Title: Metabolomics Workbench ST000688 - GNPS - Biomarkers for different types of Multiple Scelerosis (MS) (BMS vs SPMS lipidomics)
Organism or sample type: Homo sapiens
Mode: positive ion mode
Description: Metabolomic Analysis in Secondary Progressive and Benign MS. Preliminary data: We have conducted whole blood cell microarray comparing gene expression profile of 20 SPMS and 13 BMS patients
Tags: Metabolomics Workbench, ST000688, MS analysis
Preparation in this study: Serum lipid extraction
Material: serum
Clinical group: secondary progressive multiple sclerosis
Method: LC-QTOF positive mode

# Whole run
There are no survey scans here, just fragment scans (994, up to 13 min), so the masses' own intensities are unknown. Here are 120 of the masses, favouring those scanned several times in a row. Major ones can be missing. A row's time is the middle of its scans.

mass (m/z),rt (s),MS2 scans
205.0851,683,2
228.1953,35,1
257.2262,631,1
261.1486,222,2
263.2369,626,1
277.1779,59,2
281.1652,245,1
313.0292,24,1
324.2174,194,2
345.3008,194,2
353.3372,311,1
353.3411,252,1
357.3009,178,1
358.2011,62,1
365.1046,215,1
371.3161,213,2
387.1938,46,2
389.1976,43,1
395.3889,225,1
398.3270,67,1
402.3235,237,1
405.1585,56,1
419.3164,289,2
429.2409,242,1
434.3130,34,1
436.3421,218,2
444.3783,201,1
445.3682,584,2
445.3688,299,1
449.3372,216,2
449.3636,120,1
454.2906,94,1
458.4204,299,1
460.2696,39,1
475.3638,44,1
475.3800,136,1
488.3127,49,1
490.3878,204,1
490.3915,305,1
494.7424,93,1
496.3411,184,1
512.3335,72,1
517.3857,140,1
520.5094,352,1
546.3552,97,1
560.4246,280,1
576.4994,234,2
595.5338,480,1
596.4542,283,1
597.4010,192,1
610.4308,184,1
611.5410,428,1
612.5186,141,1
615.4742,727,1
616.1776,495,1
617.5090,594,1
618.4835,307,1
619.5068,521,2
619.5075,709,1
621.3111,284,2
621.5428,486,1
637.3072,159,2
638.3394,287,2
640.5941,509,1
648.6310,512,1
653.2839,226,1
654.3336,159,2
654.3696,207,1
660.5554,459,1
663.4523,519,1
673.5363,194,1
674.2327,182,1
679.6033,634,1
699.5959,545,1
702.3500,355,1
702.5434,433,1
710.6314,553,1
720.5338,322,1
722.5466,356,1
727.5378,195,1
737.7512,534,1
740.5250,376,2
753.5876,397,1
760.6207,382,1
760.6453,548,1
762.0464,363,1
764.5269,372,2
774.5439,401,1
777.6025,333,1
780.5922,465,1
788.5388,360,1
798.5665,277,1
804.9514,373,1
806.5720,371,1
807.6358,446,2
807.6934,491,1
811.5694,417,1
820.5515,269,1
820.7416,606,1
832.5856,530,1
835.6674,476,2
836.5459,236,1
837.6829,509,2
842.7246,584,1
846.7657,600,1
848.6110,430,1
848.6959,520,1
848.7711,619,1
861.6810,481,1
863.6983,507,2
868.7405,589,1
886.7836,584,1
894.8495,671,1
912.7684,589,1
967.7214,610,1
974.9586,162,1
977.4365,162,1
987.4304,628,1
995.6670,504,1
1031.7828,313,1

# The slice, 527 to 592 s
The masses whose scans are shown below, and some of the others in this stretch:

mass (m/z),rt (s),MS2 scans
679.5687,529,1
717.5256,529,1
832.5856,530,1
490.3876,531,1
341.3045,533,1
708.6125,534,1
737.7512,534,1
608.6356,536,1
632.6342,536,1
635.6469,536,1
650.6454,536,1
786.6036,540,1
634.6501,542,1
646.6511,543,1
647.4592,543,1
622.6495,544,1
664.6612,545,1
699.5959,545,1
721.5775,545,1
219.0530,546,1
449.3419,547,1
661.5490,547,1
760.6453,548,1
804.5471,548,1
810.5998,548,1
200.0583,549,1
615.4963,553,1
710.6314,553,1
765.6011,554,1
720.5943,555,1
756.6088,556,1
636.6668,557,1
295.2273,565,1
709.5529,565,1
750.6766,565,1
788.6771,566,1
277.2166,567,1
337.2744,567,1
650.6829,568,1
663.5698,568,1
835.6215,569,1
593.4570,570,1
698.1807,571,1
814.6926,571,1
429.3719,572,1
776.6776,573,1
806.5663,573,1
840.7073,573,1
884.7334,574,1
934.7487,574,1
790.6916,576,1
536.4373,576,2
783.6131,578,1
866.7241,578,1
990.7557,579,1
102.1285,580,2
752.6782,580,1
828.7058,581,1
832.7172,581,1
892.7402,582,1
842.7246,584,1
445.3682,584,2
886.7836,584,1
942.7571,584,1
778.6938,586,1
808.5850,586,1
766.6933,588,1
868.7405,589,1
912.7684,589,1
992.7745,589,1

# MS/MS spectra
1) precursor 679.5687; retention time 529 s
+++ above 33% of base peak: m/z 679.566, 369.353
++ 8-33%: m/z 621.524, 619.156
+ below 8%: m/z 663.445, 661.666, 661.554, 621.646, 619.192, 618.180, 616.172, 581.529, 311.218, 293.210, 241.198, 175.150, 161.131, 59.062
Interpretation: The ion is C45H75O4+. This scan alone may not settle the call.
Peak assignments: 679.566 C45H75O4+ (precursor); 661.554 C45H73O3+ (H2O lost); 621.524 C42H69O3+ (C3H6O lost); 581.529 C40H69O2+ (C5H6O2 lost); 369.353 C27H45+; 293.210 C18H29O3+

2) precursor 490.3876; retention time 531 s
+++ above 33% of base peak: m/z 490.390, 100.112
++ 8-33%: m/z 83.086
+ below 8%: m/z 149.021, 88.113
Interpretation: Ion formula probably C30H52NO4+.
Peak assignments: 490.390 C30H52NO4+ (precursor); 100.112 C6H14N+

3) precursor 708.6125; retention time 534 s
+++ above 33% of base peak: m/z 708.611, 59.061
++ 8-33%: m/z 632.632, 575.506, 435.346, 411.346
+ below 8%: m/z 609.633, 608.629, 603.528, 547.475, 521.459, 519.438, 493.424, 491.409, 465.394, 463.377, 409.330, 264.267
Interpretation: The ion is C43H82NO6+. Class: Glycerolipids.
Peak assignments: 708.611 C43H82NO6+ (precursor); 608.629 C40H82NO2+ (C3O4 lost); 575.506 C40H65NO+•; 519.438 C33H59O4+; 493.424 C31H57O4+; 491.409 C31H55O4+; 465.394 C29H53O4+; 463.377 C29H51O4+; 435.346 C27H47O4+; 411.346 C25H47O4+; 409.330 C25H45O4+; 264.267 C18H34N+

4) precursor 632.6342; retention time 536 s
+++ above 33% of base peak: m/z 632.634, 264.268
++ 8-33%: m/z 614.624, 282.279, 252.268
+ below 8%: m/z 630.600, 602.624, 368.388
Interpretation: The ion is C42H82NO2+. Class: Sphingolipids.
Peak assignments: 632.634 C42H82NO2+ (precursor); 614.624 C42H80NO+ (H2O lost); 602.624 C41H80NO+ (CH2O lost); 368.388 C24H50NO+; 282.279 C18H36NO+; 264.268 C18H34N+; 252.268 C17H34N+

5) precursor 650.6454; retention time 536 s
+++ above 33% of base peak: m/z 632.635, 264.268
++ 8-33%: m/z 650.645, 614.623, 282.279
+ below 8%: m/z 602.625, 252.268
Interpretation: The fragments point to ceramide: Cer 18:1;O2/24:0, C42H83NO3, [M+H]+.
Peak assignments: 650.645 C42H84NO3+ (precursor); 632.635 C42H82NO2+ (H2O lost); 614.623 C42H80NO+ (2 H2O lost); 282.279 C18H36NO+; 264.268 C18H34N+; 252.268 C17H34N+

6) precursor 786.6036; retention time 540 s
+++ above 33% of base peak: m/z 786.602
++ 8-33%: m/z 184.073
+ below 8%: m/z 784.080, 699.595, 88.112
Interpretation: Ion formula probably C44H85NO8P+. Class: Glycerophospholipids.
Peak assignments: 786.602 C44H85NO8P+ (precursor); 184.073 C5H15NO4P+; 88.112 C5H14N+

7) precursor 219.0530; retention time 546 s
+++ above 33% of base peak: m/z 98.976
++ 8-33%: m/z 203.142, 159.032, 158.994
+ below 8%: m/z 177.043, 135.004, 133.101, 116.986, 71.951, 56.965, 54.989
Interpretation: Reads as metal adduct ion.

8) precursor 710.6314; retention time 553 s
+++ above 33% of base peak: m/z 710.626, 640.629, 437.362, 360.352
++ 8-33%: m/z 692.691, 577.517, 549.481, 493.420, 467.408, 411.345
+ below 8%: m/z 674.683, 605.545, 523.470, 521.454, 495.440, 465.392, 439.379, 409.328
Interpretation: Level 3: TG 40:1 | C43H80O6 | [M+NH4]+.
Peak assignments: 710.626 C43H84NO6+ (precursor); 577.517 C37H69O4+; 523.470 C33H63O4+; 521.454 C33H61O4+; 495.440 C31H59O4+; 467.408 C29H55O4+; 465.392 C29H53O4+; 439.379 C27H51O4+; 437.362 C27H49O4+; 411.345 C25H47O4+; 409.328 C25H45O4+

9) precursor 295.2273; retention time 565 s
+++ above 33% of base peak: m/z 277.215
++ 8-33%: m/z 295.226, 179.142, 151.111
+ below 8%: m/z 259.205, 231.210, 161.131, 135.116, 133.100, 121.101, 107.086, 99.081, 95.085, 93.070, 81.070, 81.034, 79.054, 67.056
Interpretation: The ion is C18H31O3+.
Peak assignments: 295.226 C18H31O3+ (precursor); 277.215 C18H29O2+ (H2O lost); 259.205 C18H27O+ (2 H2O lost); 231.210 C17H27+ (CH2O2 + H2O lost); 179.142 C12H19O+; 151.111 C10H15O+; 135.116 C10H15+; 133.100 C10H13+; 121.101 C9H13+; 93.070 C7H9+; 81.070 C6H9+; 81.034 C5H5O+; 79.054 C6H7+

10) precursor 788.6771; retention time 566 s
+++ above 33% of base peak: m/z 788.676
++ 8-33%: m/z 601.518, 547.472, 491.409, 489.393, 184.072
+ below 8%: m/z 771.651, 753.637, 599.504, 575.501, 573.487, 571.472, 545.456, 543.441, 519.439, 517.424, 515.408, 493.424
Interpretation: [M+NH4]+ of TG 46:4, C49H86O6 (rule-based lipid annotation).
Peak assignments: 788.676 C49H90NO6+ (precursor); 771.651 C49H87O6+ (NH3 lost); 753.637 C49H85O5+ (H2O + NH3 lost); 601.518 C39H69O4+; 599.504 C39H67O4+; 575.501 C37H67O4+; 573.487 C37H65O4+; 571.472 C37H63O4+; 547.472 C35H63O4+; 545.456 C35H61O4+; 543.441 C35H59O4+; 519.439 C33H59O4+; 517.424 C33H57O4+; 515.408 C33H55O4+; 493.424 C31H57O4+; 491.409 C31H55O4+; 489.393 C31H53O4+

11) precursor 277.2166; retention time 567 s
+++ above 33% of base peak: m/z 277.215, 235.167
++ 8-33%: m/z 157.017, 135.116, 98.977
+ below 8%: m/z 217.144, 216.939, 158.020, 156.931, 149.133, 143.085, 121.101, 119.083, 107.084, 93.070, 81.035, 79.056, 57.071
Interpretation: The ion is C18H29O2+.
Peak assignments: 277.215 C18H29O2+ (precursor); 235.167 C15H23O2+ (C3H6 lost); 149.133 C11H17+; 143.085 C11H11+; 135.116 C10H15+; 121.101 C9H13+; 107.084 C8H11+; 93.070 C7H9+

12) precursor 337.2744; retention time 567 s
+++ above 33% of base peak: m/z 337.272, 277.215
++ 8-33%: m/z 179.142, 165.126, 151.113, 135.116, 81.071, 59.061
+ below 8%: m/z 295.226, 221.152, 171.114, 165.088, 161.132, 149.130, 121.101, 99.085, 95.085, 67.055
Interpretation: The ion is C21H37O3+.
Peak assignments: 337.272 C21H37O3+ (precursor); 295.226 C18H31O3+ (C3H6 lost); 277.215 C18H29O2+ (C3H8O lost); 221.152 C14H21O2+; 179.142 C12H19O+; 161.132 C12H17+; 135.116 C10H15+; 121.101 C9H13+; 95.085 C7H11+; 81.071 C6H9+; 67.055 C5H7+

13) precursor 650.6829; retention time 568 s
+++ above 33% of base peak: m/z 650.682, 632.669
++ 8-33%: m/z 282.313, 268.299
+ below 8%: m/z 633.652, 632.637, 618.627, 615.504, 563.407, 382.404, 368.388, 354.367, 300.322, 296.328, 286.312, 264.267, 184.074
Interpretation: Ion C43H88NO2+, likely [M+H]+ of C43H87NO2; structure open. Class: Sphingolipids.
Peak assignments: 650.682 C43H88NO2+ (precursor); 633.652 C43H85O2+ (NH3 lost); 632.669 C43H86NO+ (H2O lost); 382.404 C25H52NO+; 368.388 C24H50NO+; 282.313 C19H40N+; 268.299 C18H38N+; 264.267 C18H34N+
Structure candidates for C43H87NO2 [M+H]+, most likely first: CCCCCCCCCCCCCCCCCCCCCCCC(=O)NC(CC)C(O)CCCCCCCCCCCCCCC (in silico), p=0.08; CCCCCCCCCCCCCCCCCCCCCCCC(=O)NC(C)C(O)CCCCCCCCCCCCCCCC (in silico), p=0.07; none of these, p=0.85

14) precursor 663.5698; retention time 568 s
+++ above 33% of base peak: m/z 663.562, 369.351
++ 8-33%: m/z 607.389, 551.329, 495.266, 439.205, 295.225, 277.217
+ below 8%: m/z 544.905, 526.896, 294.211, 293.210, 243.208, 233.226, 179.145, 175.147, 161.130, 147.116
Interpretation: Tentative formulas, best first: C45H75O3+ 0.25. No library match.

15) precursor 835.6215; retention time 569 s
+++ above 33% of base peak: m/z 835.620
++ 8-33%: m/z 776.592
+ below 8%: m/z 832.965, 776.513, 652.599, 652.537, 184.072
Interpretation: The ion is C51H88KO6+. Another ion of the same compound would help confirm this.

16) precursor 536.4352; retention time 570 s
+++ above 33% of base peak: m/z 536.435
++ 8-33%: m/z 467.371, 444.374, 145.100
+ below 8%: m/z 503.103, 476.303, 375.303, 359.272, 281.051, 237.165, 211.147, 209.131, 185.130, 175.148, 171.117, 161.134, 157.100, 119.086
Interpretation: Small ions: 171.117 C13H15+, 145.100 C11H13+, 119.086 C9H11+. No confident formula. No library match.

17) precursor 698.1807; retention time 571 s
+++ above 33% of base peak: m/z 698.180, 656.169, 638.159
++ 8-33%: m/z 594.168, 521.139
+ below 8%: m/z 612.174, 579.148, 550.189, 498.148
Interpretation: Neutral losses: C2H2O to 656.169, C2H4O2 to 638.159. No confident formula. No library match.

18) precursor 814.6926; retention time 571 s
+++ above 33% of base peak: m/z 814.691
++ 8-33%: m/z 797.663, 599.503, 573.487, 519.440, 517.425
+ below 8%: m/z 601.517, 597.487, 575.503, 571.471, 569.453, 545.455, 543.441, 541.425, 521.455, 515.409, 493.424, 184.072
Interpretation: Lipid: TG 48:5 (C51H88O6, [M+NH4]+).
Peak assignments: 814.691 C51H92NO6+ (precursor); 797.663 C51H89O6+ (NH3 lost); 601.517 C39H69O4+; 599.503 C39H67O4+; 597.487 C39H65O4+; 575.503 C37H67O4+; 573.487 C37H65O4+; 571.471 C37H63O4+; 569.453 C37H61O4+; 545.455 C35H61O4+; 543.441 C35H59O4+; 541.425 C35H57O4+; 521.455 C33H61O4+; 519.440 C33H59O4+; 517.425 C33H57O4+; 515.409 C33H55O4+; 493.424 C31H57O4+

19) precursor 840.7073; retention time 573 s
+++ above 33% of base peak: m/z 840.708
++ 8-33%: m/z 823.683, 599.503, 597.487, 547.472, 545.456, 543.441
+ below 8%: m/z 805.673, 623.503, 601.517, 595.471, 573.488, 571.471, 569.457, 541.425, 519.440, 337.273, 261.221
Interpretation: Lipid: TG 50:6 (C53H90O6, [M+NH4]+).
Peak assignments: 840.708 C53H94NO6+ (precursor); 823.683 C53H91O6+ (NH3 lost); 805.673 C53H89O5+ (H2O + NH3 lost); 623.503 C41H67O4+; 601.517 C39H69O4+; 599.503 C39H67O4+; 597.487 C39H65O4+; 595.471 C39H63O4+; 573.488 C37H65O4+; 571.471 C37H63O4+; 569.457 C37H61O4+; 547.472 C35H63O4+; 545.456 C35H61O4+; 543.441 C35H59O4+; 541.425 C35H57O4+; 519.440 C33H59O4+; 337.273 C21H37O3+; 261.221 C18H29O+

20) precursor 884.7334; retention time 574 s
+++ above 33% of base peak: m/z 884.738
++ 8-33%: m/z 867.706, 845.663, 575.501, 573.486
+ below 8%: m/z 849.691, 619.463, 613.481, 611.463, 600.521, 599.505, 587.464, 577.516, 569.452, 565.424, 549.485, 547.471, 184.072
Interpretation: Ion formula probably C55H98NO7+.
Peak assignments: 884.738 C55H98NO7+ (precursor); 867.706 C55H95O7+ (NH3 lost); 613.481 C39H65O5+; 575.501 C37H67O4+; 573.486 C37H65O4+; 549.485 C35H65O4+

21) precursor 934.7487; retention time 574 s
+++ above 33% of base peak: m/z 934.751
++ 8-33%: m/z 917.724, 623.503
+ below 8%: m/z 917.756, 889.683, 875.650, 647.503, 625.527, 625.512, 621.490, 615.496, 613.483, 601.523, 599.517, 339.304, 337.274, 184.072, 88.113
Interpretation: Ion formula probably C59H100NO7+. Class: Glycerolipids.
Peak assignments: 934.751 C59H100NO7+ (precursor); 917.724 C59H97O7+ (NH3 lost); 889.683 C57H93O7+ (C2H7N lost); 647.503 C43H67O4+; 623.503 C41H67O4+; 615.496 C39H67O5+; 613.483 C39H65O5+; 599.517 C43H67O+; 339.304 C25H39+; 337.274 C21H37O3+

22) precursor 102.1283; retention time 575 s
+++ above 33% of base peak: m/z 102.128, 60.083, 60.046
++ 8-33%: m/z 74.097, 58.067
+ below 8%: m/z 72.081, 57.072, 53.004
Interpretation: Ion formula probably C6H16N+. Some main peaks are unassigned, so the spectrum may be mixed.

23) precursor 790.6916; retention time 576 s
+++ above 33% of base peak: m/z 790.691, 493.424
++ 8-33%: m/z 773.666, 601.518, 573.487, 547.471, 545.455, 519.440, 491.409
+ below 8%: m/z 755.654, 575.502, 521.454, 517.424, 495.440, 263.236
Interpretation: Lipid: TG 46:3 (C49H88O6, [M+NH4]+). Sum composition; the individual chains are not resolved.
Peak assignments: 790.691 C49H92NO6+ (precursor); 773.666 C49H89O6+ (NH3 lost); 601.518 C39H69O4+; 575.502 C37H67O4+; 573.487 C37H65O4+; 547.471 C35H63O4+; 545.455 C35H61O4+; 519.440 C33H59O4+; 517.424 C33H57O4+; 495.440 C31H59O4+; 493.424 C31H57O4+; 491.409 C31H55O4+; 263.236 C18H31O+

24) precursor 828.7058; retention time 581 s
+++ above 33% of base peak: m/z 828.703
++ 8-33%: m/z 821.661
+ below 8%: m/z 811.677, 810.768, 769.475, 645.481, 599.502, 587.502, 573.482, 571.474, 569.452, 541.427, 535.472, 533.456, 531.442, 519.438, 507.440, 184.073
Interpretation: Ion formula probably C52H94NO6+.
Peak assignments: 828.703 C52H94NO6+ (precursor); 811.677 C52H91O6+ (NH3 lost); 599.502 C39H67O4+; 587.502 C38H67O4+; 571.474 C37H63O4+; 569.452 C37H61O4+; 541.427 C35H57O4+; 535.472 C34H63O4+; 533.456 C34H61O4+; 531.442 C34H59O4+; 519.438 C33H59O4+; 507.440 C32H59O4+

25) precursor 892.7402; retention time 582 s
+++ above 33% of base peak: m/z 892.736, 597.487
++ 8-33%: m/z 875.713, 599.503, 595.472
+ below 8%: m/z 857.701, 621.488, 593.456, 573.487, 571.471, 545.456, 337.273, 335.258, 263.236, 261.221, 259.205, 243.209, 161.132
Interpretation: [M+NH4]+ of TG 54:8, C57H94O6 (rule-based lipid annotation).
Peak assignments: 892.736 C57H98NO6+ (precursor); 875.713 C57H95O6+ (NH3 lost); 857.701 C57H93O5+ (H2O + NH3 lost); 599.503 C39H67O4+; 597.487 C39H65O4+; 595.472 C39H63O4+; 593.456 C39H61O4+; 573.487 C37H65O4+; 571.471 C37H63O4+; 337.273 C21H37O3+; 335.258 C21H35O3+; 261.221 C18H29O+; 259.205 C18H27O+; 243.209 C18H27+

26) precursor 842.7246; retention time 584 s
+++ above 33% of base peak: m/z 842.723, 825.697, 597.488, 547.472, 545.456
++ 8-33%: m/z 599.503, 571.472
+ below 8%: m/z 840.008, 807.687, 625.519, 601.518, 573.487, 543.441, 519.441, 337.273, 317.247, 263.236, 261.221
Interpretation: [M+NH4]+ of TG 50:5, C53H92O6 (rule-based lipid annotation).
Peak assignments: 842.723 C53H96NO6+ (precursor); 825.697 C53H93O6+ (NH3 lost); 807.687 C53H91O5+ (H2O + NH3 lost); 625.519 C41H69O4+; 599.503 C39H67O4+; 597.488 C39H65O4+; 573.487 C37H65O4+; 571.472 C37H63O4+; 547.472 C35H63O4+; 545.456 C35H61O4+; 543.441 C35H59O4+; 519.441 C33H59O4+; 337.273 C21H37O3+; 263.236 C18H31O+; 261.221 C18H29O+

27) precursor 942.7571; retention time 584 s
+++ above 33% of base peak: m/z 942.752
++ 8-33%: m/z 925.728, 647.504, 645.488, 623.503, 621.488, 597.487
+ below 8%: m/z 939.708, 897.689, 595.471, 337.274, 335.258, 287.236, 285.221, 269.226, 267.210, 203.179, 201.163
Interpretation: Level 3: TG 58:11 | C61H96O6 | [M+NH4]+.
Peak assignments: 942.752 C61H100NO6+ (precursor); 925.728 C61H97O6+ (NH3 lost); 897.689 C59H93O6+ (C2H7N lost); 647.504 C43H67O4+; 645.488 C43H65O4+; 623.503 C41H67O4+; 621.488 C41H65O4+; 597.487 C39H65O4+; 595.471 C39H63O4+; 337.274 C21H37O3+; 335.258 C21H35O3+; 287.236 C20H31O+; 285.221 C20H29O+; 269.226 C20H29+; 267.210 C20H27+; 203.179 C15H23+; 201.163 C15H21+

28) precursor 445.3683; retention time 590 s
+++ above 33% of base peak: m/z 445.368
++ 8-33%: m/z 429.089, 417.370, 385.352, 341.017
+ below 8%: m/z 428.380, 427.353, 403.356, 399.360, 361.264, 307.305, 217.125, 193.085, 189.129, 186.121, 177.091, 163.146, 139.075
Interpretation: Ion formula probably C29H49O3+.

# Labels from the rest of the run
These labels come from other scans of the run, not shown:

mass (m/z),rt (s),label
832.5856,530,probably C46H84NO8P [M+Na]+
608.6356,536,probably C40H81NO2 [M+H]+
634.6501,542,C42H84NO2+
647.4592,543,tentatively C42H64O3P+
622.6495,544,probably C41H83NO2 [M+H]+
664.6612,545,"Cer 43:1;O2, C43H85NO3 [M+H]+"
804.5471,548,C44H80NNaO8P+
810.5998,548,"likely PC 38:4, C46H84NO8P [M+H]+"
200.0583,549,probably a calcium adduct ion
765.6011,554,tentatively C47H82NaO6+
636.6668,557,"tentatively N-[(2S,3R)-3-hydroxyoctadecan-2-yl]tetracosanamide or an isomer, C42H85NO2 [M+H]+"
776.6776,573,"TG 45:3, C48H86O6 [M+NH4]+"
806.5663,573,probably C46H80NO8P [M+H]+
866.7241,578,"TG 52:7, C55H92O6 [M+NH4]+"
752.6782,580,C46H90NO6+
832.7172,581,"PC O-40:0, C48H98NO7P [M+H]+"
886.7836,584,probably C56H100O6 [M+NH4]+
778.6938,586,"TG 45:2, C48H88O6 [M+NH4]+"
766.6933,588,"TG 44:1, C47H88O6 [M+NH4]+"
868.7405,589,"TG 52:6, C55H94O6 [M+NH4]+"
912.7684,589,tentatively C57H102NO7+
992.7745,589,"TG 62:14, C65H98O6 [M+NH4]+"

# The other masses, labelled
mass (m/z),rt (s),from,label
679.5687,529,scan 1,probably C45H75O4+
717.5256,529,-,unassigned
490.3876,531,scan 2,tentatively C30H52NO4+
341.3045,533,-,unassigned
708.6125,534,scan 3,C43H82NO6+
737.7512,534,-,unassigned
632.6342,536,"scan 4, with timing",probably [M+H-H2O]+ of the molecule that gives 650.6454 (Cer 18:1;O2/24:0)
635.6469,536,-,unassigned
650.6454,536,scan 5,"Cer 18:1;O2/24:0, C42H83NO3 [M+H]+"
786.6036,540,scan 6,tentatively C44H85NO8P+
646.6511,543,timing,probably [M+H-H2O]+ of the molecule that gives 664.6612 (Cer 43:1;O2)
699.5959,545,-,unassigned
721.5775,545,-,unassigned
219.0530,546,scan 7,probably a metal adduct ion
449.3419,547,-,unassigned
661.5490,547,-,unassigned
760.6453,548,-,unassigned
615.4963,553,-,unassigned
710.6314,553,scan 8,"TG 40:1, C43H80O6 [M+NH4]+"
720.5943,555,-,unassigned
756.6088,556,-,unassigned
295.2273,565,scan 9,C18H31O3+
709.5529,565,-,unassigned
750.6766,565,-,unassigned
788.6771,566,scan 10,"TG 46:4, C49H86O6 [M+NH4]+"
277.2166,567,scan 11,C18H29O2+
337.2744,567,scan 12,C21H37O3+
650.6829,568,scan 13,probably C43H87NO2 [M+H]+
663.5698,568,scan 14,unassigned
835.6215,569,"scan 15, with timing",probably [M+K]+ of the molecule that gives 814.6926 (TG 48:5)
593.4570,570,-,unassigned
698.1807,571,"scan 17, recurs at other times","unassigned (perhaps background, or a peak's tail)"
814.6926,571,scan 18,"TG 48:5, C51H88O6 [M+NH4]+"
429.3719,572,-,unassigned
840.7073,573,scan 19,"TG 50:6, C53H90O6 [M+NH4]+"
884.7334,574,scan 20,tentatively C55H98NO7+
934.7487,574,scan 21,tentatively C59H100NO7+
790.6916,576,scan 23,"TG 46:3, C49H88O6 [M+NH4]+"
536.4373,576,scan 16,unassigned
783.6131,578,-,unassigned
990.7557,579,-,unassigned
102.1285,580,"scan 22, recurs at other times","tentatively C6H16N+ (the spectrum may be mixed) (perhaps background, or a peak's tail)"
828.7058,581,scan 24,tentatively C52H94NO6+
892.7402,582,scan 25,"TG 54:8, C57H94O6 [M+NH4]+"
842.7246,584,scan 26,"TG 50:5, C53H92O6 [M+NH4]+"
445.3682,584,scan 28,tentatively C29H49O3+
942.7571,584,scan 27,"TG 58:11, C61H96O6 [M+NH4]+"
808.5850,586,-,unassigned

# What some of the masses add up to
- At 536 s, 2 masses probably come from one molecule, Cer 18:1;O2/24:0 (C42H83NO3): 650.6454 [M+H]+ and 632.6342 [M+H-H2O]+.
- At 545 s, 2 masses probably come from one molecule, Cer 43:1;O2 (C43H85NO3): 664.6612 [M+H]+ and 646.6511 [M+H-H2O]+.
- At 571 s, 2 masses probably come from one molecule, TG 48:5 (C51H88O6): 814.6926 [M+NH4]+ and 835.6215 [M+K]+.